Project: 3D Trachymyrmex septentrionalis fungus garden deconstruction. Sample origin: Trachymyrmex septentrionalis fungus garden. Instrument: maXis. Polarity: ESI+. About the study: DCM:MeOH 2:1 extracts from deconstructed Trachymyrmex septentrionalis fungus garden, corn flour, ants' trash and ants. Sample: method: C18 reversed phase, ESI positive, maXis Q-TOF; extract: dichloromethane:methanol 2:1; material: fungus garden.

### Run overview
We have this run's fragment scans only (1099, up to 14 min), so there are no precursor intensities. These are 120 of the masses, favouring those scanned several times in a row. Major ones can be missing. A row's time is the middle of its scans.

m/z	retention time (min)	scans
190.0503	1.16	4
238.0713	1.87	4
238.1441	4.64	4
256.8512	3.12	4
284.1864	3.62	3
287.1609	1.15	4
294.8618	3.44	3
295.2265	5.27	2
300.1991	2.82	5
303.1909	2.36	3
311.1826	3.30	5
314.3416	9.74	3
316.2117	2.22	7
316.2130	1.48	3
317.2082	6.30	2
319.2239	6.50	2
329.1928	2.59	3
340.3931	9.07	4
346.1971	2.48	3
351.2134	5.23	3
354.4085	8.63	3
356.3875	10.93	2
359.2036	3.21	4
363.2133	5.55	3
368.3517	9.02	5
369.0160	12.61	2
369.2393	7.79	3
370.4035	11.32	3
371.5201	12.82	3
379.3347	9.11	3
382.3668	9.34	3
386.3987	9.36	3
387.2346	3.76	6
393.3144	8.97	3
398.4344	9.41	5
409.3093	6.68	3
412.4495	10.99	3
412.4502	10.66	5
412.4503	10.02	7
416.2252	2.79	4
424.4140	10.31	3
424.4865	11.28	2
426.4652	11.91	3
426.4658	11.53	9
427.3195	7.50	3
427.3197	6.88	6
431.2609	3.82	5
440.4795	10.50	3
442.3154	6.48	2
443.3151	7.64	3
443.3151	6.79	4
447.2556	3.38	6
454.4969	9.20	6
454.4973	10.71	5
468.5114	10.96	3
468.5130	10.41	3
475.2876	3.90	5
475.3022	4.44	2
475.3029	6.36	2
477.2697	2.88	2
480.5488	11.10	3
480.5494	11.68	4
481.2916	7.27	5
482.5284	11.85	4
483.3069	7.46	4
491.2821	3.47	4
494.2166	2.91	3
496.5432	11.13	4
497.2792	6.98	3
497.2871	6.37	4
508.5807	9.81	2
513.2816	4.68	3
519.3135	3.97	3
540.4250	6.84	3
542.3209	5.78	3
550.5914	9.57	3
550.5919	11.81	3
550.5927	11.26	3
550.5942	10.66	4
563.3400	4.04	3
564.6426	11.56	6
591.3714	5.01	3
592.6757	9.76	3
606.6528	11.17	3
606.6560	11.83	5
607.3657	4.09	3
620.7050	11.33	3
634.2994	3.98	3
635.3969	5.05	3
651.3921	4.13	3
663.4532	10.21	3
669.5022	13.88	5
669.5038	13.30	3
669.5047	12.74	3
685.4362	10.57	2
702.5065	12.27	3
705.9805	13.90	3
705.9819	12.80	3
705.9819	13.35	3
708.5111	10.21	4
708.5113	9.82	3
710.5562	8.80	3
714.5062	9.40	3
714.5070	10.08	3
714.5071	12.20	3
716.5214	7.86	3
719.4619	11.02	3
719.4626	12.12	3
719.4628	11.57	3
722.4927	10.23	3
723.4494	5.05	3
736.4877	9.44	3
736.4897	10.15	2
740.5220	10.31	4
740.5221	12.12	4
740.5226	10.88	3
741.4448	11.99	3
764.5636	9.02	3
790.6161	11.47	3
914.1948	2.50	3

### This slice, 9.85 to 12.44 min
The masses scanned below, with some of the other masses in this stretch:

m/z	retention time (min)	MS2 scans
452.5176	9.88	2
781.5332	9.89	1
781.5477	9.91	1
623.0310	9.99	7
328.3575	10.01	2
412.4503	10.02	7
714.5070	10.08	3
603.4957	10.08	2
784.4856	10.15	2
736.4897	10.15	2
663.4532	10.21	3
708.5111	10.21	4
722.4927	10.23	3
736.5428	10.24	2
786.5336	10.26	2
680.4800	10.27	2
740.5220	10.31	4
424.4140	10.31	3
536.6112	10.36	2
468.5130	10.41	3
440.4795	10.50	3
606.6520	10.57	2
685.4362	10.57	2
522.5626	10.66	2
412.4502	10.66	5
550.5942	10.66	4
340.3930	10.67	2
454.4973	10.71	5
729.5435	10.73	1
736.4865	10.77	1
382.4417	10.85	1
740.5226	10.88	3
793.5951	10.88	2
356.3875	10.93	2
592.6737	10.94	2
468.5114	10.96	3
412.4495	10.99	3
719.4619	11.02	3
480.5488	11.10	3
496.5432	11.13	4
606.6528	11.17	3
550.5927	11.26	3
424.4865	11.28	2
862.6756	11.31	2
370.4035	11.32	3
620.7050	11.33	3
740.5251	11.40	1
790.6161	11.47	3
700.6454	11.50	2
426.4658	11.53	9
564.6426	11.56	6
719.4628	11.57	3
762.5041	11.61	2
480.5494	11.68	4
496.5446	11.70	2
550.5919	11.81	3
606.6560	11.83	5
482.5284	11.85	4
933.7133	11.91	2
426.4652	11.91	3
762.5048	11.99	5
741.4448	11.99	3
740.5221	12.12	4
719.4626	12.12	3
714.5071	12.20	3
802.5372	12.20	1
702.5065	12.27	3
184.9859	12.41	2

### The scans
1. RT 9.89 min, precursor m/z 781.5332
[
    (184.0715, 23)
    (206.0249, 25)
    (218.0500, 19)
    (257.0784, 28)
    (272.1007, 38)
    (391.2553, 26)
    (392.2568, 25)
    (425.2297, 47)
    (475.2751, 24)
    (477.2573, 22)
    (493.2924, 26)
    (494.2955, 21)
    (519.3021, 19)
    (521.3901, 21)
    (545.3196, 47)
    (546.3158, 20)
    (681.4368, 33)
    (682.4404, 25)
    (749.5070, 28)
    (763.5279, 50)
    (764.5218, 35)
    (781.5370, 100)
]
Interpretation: Precursor loses H2O to 763.5279, CH4O to 749.5070. No formula scored well. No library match.

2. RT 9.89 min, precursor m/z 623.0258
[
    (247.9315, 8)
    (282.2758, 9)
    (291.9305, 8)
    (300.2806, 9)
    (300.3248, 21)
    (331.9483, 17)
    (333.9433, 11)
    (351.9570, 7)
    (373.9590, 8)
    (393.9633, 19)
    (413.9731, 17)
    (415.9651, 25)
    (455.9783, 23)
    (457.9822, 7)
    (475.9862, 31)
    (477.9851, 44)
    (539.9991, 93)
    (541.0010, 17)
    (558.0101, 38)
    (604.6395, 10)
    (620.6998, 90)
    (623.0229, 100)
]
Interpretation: Reads as inorganic or metal-containing ion. Estimated probability 0.80.

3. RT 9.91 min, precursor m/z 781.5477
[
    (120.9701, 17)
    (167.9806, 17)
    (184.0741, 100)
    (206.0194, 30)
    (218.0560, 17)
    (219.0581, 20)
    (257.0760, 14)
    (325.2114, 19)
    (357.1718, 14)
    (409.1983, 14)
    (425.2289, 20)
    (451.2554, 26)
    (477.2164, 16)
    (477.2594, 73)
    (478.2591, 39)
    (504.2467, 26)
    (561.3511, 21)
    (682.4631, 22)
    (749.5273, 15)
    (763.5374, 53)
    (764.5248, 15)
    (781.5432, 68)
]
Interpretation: Precursor loses NH3 to 764.5248, H2O to 763.5374, CH4O to 749.5273. No formula scored well. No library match.

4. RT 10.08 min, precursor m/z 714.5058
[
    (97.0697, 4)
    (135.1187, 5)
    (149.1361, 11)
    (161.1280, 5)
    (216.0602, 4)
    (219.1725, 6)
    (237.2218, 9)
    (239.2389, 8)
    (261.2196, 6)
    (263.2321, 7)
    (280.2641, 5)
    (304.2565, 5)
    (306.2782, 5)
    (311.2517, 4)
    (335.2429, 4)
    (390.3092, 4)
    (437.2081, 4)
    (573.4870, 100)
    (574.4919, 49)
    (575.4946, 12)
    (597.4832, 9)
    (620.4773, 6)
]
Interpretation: Lipid: PE 34:3 (C39H72NO8P, [M+H]+).
Assigned peaks:
237.2218: C16H29O+
239.2389: C16H31O+
280.2641: C18H34NO+
306.2782: C20H36NO+
573.4870: C37H65O4+

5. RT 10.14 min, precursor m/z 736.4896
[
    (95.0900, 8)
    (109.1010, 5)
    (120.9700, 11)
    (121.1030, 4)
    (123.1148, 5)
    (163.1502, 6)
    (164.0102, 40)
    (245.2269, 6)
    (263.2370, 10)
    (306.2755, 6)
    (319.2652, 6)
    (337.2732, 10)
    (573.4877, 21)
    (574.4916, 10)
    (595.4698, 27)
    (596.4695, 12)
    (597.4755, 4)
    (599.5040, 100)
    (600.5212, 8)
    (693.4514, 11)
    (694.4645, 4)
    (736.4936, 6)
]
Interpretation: Comes out with scan 4, and together they fit one molecule, C39H72NO8P, as [M+H]+ there and [M+Na]+ here. So this ion is probably C39H72NNaO8P+.
Assigned peaks:
109.1010: C8H13+
120.9700: C2H2O4P+
245.2269: C18H29+
319.2652: C21H35O2+
595.4698: C37H64NaO4+
599.5040: C37H68NaO4+
693.4514: C37H67NaO8P+ loss of C2H5N
736.4936: C39H72NNaO8P+ precursor

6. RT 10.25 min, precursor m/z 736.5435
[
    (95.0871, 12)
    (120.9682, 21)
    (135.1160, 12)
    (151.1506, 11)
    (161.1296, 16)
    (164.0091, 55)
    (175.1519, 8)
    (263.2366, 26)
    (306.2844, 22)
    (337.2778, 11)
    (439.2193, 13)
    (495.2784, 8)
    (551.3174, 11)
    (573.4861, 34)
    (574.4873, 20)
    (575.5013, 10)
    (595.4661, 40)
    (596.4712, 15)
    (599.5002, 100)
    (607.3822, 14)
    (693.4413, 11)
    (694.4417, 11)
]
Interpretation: No formula scored well. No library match.

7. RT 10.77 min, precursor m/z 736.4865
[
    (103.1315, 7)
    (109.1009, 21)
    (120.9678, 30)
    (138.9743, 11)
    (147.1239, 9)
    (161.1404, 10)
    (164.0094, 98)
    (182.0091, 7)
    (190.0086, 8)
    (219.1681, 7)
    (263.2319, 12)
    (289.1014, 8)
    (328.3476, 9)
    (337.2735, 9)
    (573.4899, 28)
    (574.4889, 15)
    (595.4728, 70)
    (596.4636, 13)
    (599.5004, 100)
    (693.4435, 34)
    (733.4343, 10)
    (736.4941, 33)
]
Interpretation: Likely formula C39H72NO8P ([M+Na]+, ion C39H72NNaO8P+). Estimated probability 0.75. Class: Glycerophospholipids.
Assigned peaks:
109.1009: C8H13+
164.0094: C2H8NNaO4P+
182.0091: C7H4NO5+
599.5004: C37H68NaO4+
736.4941: C39H72NNaO8P+ precursor

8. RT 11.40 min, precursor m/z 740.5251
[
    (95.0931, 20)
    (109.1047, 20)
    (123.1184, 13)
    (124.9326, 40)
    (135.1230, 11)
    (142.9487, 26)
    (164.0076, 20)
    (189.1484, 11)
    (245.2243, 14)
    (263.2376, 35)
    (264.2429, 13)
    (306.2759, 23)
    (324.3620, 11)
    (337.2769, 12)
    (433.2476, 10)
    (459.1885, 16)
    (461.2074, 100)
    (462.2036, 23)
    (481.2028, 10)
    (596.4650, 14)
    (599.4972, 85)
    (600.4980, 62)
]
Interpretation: Tentative composition C41H75NO8P+.

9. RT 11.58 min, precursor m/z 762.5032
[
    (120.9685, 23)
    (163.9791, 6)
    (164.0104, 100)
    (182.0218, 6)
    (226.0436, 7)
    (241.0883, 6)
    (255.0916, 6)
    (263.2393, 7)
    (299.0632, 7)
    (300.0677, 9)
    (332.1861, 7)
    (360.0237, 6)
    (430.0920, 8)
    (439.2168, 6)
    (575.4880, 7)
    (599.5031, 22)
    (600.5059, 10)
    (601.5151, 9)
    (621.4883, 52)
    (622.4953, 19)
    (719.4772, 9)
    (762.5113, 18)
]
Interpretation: Likely formula C41H74NO8P ([M+Na]+, ion C41H74NNaO8P+). Estimated probability 0.75. Class: Glycerophospholipids.
Assigned peaks:
120.9685: C2H2O4P+
241.0883: C15H13O3+
263.2393: C18H31O+
762.5113: C41H74NNaO8P+ precursor

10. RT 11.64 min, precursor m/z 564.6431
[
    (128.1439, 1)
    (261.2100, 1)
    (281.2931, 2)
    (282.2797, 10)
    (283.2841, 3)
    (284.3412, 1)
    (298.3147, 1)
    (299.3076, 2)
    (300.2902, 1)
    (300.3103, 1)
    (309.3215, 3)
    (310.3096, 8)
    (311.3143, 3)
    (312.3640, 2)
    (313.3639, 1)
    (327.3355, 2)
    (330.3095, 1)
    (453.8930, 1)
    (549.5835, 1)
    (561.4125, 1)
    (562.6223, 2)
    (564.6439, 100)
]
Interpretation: Tentative composition C39H82N+. A better scan would help confirm this.

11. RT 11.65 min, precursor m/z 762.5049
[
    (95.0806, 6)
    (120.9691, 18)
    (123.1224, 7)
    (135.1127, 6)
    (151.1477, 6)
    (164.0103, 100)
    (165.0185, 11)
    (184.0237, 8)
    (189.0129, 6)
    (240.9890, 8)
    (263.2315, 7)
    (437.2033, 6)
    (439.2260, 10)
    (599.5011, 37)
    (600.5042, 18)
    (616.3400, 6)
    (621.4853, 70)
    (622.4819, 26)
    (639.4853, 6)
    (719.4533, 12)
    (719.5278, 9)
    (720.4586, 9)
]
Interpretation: Likely formula C41H74NO8P ([M+Na]+, ion C41H74NNaO8P+). Estimated probability 0.88. Class: Glycerophospholipids.
Assigned peaks:
120.9691: C2H2O4P+
151.1477: C11H19+
165.0185: C8H5O4+
184.0237: C7H6NO5+
621.4853: C39H66NaO4+
719.4533: C38H67NNaO8P+•
720.4586: C38H68NNaO8P+ loss of C3H6

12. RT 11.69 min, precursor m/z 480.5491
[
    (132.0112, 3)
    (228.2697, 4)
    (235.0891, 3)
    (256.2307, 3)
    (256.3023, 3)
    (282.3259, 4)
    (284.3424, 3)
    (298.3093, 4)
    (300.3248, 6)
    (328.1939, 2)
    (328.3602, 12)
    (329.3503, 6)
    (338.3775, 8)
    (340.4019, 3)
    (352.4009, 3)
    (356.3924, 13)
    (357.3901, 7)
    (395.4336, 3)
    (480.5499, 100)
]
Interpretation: Tentative composition C33H70N+. A better scan would help confirm this.

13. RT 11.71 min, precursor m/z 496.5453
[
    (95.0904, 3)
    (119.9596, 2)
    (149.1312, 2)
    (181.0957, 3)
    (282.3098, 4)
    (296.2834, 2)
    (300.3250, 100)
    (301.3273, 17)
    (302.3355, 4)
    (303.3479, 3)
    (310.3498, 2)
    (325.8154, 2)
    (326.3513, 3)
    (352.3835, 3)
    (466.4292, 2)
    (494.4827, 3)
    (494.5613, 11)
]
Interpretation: Composition C33H70NO+; not identified further. A better scan would help confirm this.

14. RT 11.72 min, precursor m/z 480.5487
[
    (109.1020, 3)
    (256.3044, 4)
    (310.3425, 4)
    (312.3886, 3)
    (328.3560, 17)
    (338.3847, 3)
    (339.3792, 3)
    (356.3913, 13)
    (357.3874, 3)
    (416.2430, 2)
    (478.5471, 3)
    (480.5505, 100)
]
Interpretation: Tentative composition C33H70N+. A better scan would help confirm this.

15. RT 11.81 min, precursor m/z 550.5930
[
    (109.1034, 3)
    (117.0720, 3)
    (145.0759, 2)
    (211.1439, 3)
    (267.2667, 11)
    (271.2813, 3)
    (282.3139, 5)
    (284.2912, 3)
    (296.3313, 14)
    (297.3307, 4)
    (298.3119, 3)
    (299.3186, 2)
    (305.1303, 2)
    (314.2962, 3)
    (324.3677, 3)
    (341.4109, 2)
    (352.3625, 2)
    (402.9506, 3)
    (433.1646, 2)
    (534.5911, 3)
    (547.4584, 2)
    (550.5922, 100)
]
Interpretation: Tentative composition C37H76NO+. A better scan would help confirm this.

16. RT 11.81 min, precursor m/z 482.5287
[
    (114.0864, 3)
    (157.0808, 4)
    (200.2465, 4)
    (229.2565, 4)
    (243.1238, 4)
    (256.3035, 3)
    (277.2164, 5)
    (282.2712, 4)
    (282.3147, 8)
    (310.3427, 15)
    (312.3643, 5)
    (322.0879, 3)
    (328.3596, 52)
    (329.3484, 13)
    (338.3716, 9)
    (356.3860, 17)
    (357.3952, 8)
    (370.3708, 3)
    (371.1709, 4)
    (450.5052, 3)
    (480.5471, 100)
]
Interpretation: Composition C32H68NO+; not identified further. A better scan would help confirm this. Some main peaks are unassigned, so the spectrum may be mixed.

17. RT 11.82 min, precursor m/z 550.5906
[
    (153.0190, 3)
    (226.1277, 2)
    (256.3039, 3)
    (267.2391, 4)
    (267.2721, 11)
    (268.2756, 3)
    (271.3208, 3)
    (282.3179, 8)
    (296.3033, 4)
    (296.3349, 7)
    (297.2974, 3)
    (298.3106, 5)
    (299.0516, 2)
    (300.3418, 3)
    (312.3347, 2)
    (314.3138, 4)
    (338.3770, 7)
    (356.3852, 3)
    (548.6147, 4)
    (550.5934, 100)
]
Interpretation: Tentative composition C37H76NO+. A better scan would help confirm this.

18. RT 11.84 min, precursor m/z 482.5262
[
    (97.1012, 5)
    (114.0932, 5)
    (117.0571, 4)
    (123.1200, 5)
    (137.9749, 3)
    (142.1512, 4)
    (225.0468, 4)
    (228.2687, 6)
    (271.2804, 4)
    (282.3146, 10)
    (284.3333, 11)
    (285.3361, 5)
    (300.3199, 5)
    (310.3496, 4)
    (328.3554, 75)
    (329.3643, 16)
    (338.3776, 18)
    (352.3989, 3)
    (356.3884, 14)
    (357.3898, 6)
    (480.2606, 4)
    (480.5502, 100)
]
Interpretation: Tentative composition C32H68NO+.

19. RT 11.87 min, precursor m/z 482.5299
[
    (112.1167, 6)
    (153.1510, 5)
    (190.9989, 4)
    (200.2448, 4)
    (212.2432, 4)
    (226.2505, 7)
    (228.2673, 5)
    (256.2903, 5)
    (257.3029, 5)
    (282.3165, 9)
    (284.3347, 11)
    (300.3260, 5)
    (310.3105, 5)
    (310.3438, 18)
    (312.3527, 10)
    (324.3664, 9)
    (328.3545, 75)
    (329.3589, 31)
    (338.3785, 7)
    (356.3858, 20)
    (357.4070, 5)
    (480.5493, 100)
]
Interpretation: Composition C32H68NO+; not identified further. A better scan would help confirm this.

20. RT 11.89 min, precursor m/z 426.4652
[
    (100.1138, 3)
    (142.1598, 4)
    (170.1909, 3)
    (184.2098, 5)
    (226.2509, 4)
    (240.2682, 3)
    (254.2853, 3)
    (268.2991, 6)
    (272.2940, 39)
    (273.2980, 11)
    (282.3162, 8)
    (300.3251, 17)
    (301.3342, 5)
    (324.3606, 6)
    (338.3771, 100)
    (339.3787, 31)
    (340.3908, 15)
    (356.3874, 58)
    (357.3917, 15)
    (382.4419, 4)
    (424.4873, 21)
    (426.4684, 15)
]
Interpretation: Tentative composition C28H60NO+. Estimated probability 0.51.
Assigned peaks:
142.1598: C9H20N+
268.2991: C18H38N+
272.2940: C17H38NO+
282.3162: C19H40N+
300.3251: C19H42NO+
338.3771: C23H48N+ loss of C5H12O
382.4419: C26H56N+ loss of C2H4O
426.4684: C28H60NO+ precursor

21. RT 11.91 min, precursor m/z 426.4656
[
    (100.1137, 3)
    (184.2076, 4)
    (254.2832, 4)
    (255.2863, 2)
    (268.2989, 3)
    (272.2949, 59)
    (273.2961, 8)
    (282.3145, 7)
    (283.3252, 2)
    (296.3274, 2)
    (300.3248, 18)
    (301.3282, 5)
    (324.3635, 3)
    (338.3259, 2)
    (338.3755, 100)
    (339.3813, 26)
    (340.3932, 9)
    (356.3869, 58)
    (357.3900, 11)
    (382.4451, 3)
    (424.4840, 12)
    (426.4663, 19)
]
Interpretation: Composition C28H60NO+; not identified further. A better scan would help confirm this.

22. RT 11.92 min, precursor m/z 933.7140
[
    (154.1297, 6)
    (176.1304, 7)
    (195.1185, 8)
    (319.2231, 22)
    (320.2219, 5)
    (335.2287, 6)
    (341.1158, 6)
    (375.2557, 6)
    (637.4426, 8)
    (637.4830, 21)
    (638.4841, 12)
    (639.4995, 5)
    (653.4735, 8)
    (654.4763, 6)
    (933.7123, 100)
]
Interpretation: Tentative composition C57H98NaO8+. Estimated probability 0.83.
Assigned peaks:
195.1185: C15H15+
375.2557: C23H35O4+
637.4426: C38H62NaO6+
653.4735: C39H66NaO6+
933.7123: C57H98NaO8+ precursor

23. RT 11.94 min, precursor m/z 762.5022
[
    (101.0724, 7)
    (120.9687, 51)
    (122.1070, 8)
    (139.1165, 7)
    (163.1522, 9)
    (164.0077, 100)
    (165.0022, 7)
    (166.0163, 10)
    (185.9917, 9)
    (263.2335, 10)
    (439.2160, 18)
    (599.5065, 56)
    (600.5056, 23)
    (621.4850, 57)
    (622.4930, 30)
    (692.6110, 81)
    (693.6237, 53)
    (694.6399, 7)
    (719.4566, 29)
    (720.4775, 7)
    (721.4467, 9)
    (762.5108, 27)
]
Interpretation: A weak lead: PE 36:4, C41H74NO8P, [M+Na]+. A better scan would help confirm this. Estimated probability 0.70.
Assigned peaks:
120.9687: C2H2O4P+
164.0077: C6H5NaO4+•
439.2160: C22H34NO6P+•
621.4850: C39H66NaO4+
622.4930: C35H70NNaO4P+
719.4566: C38H67NNaO8P+•
762.5108: C41H74NNaO8P+ precursor

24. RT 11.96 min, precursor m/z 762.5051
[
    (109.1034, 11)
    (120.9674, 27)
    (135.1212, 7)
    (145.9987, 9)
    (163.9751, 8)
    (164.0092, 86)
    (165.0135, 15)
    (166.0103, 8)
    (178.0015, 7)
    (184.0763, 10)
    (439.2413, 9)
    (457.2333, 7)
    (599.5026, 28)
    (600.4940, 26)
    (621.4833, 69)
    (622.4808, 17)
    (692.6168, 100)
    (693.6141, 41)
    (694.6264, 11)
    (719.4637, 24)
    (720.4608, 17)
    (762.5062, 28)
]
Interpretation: Tentative composition C41H74NNaO8P+. Estimated probability 0.75. Class: Glycerophospholipids.
Assigned peaks:
145.9987: C2H6NNaO3P+
163.9751: C3H3NO5P+
164.0092: C2H8NNaO4P+
184.0763: C12H10NO+
457.2333: C21H39NaO7P+
719.4637: C39H69NaO8P+ loss of C2H5N
720.4608: C38H68NNaO8P+ loss of C3H6
762.5062: C41H74NNaO8P+ precursor

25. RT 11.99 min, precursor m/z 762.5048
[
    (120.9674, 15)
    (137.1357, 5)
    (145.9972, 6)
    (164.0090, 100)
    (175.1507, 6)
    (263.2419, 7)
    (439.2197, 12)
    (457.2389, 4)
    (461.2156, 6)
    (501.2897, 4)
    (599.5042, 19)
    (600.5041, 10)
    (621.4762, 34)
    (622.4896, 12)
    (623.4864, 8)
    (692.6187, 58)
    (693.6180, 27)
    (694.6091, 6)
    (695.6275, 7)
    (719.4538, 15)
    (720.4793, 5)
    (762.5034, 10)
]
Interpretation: Likely formula C41H74NO8P ([M+Na]+, ion C41H74NNaO8P+). Estimated probability 0.75. Class: Glycerophospholipids.
Assigned peaks:
145.9972: C2H6NNaO3P+
164.0090: C2H8NNaO4P+
457.2389: C23H38O7P+
719.4538: C38H67NNaO8P+•
762.5034: C41H74NNaO8P+ precursor

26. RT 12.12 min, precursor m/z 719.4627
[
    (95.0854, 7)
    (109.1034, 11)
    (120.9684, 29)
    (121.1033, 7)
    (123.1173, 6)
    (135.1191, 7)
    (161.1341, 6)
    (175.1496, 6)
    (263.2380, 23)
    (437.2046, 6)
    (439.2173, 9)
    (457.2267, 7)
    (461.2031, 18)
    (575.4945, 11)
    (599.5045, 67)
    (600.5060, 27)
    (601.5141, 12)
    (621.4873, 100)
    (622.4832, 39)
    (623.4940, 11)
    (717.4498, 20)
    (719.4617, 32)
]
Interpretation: A weak lead: PA 36:4, C39H69O8P, [M+Na]+. Estimated probability 0.52.
Assigned peaks:
95.0854: C7H11+
120.9684: C2H2O4P+
123.1173: C9H15+
161.1341: C12H17+
175.1496: C13H19+
263.2380: C18H31O+
599.5045: C37H68NaO4+
621.4873: C39H66NaO4+ loss of H3PO4
719.4617: C39H69NaO8P+ precursor

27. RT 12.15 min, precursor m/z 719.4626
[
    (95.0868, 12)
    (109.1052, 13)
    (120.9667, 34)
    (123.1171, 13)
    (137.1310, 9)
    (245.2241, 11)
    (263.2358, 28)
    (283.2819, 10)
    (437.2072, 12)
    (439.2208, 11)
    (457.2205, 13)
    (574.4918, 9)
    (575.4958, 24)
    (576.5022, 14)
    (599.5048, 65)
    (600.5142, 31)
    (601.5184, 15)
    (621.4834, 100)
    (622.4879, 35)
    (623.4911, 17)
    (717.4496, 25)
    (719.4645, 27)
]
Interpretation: A weak lead: PA 36:4, C39H69O8P, [M+Na]+. Estimated probability 0.52.
Assigned peaks:
95.0868: C7H11+
123.1171: C9H15+
263.2358: C16H32NaO+
437.2072: C21H35NaO6P+
439.2208: C21H37NaO6P+
599.5048: C37H68NaO4+
621.4834: C39H66NaO4+ loss of H3PO4
719.4645: C39H69NaO8P+ precursor

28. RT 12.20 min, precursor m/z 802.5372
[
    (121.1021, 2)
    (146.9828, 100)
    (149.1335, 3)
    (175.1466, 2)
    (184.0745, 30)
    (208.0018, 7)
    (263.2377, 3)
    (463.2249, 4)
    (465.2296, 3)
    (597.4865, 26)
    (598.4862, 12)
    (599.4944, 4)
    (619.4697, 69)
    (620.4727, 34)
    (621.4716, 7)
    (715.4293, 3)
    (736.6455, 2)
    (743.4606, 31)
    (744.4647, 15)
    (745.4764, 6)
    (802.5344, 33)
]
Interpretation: Lipid PC 36:5 (C44H78NO8P, [M+Na]+); chains and positions are not fixed. Estimated probability 0.96.
Assigned peaks:
146.9828: C2H5NaO4P+
743.4606: C41H69NaO8P+ loss of C3H9N
745.4764: C41H71NaO8P+ loss of C3H7N
802.5344: C44H78NNaO8P+ precursor

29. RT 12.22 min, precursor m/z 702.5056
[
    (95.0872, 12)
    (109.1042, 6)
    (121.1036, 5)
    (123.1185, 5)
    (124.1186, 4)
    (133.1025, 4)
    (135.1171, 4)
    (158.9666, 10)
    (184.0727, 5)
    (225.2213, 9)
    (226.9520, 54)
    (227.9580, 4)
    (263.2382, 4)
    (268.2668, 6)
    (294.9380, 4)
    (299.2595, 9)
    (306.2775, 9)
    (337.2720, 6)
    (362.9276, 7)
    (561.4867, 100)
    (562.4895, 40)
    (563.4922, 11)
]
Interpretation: Composition C38H73NO8P+; not identified further. Estimated probability 1.00. Class: Glycerophospholipids.
Assigned peaks:
225.2213: C15H29O+
263.2382: C18H31O+
299.2595: C18H35O3+
561.4867: C36H65O4+

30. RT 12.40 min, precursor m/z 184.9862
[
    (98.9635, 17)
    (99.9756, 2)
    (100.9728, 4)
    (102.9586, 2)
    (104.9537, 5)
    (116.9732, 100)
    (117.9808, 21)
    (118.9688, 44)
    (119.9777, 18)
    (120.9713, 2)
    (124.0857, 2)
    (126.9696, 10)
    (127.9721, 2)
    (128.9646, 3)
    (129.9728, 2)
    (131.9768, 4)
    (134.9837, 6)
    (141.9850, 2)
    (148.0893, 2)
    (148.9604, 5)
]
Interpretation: Reads as inorganic or metal-containing ion. Estimated probability 0.80.

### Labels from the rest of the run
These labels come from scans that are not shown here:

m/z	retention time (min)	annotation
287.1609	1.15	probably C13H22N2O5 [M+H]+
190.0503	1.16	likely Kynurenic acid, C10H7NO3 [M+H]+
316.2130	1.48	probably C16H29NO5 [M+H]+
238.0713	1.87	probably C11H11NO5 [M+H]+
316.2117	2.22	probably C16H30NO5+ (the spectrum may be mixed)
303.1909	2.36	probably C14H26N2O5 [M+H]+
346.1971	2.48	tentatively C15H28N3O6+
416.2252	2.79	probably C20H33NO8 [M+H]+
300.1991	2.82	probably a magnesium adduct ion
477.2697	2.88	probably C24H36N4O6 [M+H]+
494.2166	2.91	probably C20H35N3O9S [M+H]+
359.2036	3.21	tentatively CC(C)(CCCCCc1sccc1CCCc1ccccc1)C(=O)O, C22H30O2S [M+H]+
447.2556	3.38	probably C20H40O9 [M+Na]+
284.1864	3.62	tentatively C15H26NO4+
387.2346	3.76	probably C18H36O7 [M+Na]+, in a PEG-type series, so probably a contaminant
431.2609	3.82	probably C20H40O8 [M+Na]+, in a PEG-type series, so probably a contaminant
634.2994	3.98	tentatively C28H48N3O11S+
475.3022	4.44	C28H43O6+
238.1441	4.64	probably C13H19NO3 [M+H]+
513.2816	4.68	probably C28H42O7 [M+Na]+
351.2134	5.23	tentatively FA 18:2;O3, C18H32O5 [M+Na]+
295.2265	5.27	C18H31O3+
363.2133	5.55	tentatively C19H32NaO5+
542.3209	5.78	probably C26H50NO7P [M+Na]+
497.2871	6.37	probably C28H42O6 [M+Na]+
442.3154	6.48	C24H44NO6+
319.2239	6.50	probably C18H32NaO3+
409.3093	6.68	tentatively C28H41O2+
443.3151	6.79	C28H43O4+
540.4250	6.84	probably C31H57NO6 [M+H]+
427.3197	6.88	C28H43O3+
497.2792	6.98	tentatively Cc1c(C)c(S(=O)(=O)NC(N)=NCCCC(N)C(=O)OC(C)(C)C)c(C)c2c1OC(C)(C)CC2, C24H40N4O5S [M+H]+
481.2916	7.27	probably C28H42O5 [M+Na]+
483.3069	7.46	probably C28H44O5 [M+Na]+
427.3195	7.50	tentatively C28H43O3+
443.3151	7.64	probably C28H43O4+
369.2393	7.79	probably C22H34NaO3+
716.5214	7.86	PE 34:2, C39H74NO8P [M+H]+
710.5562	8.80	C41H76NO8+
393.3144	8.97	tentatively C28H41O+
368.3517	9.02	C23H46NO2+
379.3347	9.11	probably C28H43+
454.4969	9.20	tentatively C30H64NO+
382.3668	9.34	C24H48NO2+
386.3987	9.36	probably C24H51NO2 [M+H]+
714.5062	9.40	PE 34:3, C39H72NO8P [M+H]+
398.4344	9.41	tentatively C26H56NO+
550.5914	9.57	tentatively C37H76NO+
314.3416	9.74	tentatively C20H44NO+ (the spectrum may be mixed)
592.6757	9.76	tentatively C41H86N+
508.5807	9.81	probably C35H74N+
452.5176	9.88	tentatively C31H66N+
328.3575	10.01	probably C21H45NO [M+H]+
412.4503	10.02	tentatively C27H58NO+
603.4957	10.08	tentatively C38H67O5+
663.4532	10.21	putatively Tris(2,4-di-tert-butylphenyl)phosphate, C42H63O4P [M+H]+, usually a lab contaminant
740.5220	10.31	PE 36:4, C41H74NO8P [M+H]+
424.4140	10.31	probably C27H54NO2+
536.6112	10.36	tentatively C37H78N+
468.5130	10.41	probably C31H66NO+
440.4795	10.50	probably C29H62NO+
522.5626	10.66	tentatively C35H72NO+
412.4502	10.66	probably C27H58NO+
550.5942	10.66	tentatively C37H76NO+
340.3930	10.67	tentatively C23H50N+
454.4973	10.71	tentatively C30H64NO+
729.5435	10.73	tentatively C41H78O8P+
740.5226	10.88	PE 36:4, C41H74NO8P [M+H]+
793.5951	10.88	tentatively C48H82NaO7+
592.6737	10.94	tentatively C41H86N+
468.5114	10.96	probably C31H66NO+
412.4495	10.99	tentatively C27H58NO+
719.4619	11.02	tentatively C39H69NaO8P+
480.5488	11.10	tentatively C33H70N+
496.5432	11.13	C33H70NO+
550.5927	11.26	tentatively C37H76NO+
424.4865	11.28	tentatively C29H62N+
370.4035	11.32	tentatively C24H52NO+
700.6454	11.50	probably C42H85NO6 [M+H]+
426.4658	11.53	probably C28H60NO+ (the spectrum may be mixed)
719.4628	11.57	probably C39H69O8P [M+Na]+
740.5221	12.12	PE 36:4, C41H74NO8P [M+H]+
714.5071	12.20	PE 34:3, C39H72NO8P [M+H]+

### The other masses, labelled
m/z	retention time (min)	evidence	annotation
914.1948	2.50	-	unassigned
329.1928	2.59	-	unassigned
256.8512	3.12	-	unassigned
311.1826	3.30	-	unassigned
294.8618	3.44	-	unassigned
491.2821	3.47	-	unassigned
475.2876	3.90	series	likely a PEG-type polymer or detergent, in a series with steps of C2H4O
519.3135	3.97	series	likely a PEG-type polymer or detergent, in a series with steps of C2H4O
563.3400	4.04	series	likely a PEG-type polymer or detergent, in a series with steps of C2H4O
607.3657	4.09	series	likely a PEG-type polymer or detergent, in a series with steps of C2H4O
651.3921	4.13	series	likely a PEG-type polymer or detergent, in a series with steps of C2H4O
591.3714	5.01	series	likely a PEG-type polymer or detergent, in a series with steps of C2H4O
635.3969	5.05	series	likely a PEG-type polymer or detergent, in a series with steps of C2H4O
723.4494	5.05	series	likely a PEG-type polymer or detergent, in a series with steps of C2H4O
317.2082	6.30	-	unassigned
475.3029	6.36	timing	probably [M+H]+ of the molecule that gives 497.2871 (C28H42O6)
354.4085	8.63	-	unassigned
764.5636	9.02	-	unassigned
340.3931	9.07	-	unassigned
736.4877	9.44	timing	probably [M+Na]+ of the molecule that gives 714.5062 (PE 34:3)
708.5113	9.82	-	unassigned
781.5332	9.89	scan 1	unassigned
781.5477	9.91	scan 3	unassigned
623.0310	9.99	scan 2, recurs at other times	probably an inorganic or metal-containing ion (perhaps background, or a peak's tail)
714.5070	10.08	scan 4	PE 34:3, C39H72NO8P [M+H]+
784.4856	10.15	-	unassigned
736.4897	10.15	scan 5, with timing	probably [M+Na]+ of the molecule that gives 714.5070 (PE 34:3)
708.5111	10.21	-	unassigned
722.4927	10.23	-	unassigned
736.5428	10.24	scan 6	unassigned
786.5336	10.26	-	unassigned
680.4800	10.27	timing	probably [M+NH4]+ of the molecule that gives 663.4532 (putatively Tris(2,4-di-tert-butylphenyl)phosphate), usually a lab contaminant
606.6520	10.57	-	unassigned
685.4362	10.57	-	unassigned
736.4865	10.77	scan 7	probably C39H72NO8P [M+Na]+
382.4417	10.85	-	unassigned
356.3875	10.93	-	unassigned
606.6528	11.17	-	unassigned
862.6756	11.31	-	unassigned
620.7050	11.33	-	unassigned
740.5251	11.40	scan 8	tentatively C41H75NO8P+
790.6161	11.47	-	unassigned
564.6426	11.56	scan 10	tentatively C39H82N+
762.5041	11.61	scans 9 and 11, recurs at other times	probably C41H74NO8P [M+Na]+ (perhaps background, or a peak's tail)
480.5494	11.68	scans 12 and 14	tentatively C33H70N+
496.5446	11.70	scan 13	probably C33H70NO+
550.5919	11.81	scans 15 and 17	tentatively C37H76NO+
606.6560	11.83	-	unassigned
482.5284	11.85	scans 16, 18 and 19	probably C32H68NO+ (the spectrum may be mixed)
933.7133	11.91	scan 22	tentatively C57H98NaO8+
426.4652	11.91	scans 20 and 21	tentatively C28H60NO+
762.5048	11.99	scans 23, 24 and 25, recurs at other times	tentatively PE 36:4, C41H74NO8P [M+Na]+ (perhaps background, or a peak's tail)
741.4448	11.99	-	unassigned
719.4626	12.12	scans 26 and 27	tentatively PA 36:4, C39H69O8P [M+Na]+
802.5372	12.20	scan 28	PC 36:5, C44H78NO8P [M+Na]+
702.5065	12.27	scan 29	C38H73NO8P+
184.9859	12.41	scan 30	probably an inorganic or metal-containing ion
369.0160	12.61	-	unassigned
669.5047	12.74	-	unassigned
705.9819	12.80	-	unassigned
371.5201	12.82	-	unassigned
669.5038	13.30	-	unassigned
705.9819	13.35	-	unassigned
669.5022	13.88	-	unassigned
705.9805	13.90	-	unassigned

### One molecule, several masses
- At 6.37 min, 2 masses probably come from one molecule, C28H42O6: 497.2871 [M+Na]+ and 475.3029 [M+H]+.
- At 9.40 min, 2 masses probably come from one molecule, PE 34:3 (C39H72NO8P): 714.5062 [M+H]+ and 736.4877 [M+Na]+.
- At 10.08 min, 2 masses probably come from one molecule, PE 34:3 (C39H72NO8P): 714.5070 [M+H]+ and 736.4897 [M+Na]+.
- At 10.21 min, 2 masses probably come from one molecule, putatively Tris(2,4-di-tert-butylphenyl)phosphate (C42H63O4P), usually a lab contaminant: 663.4532 [M+H]+ and 680.4800 [M+NH4]+.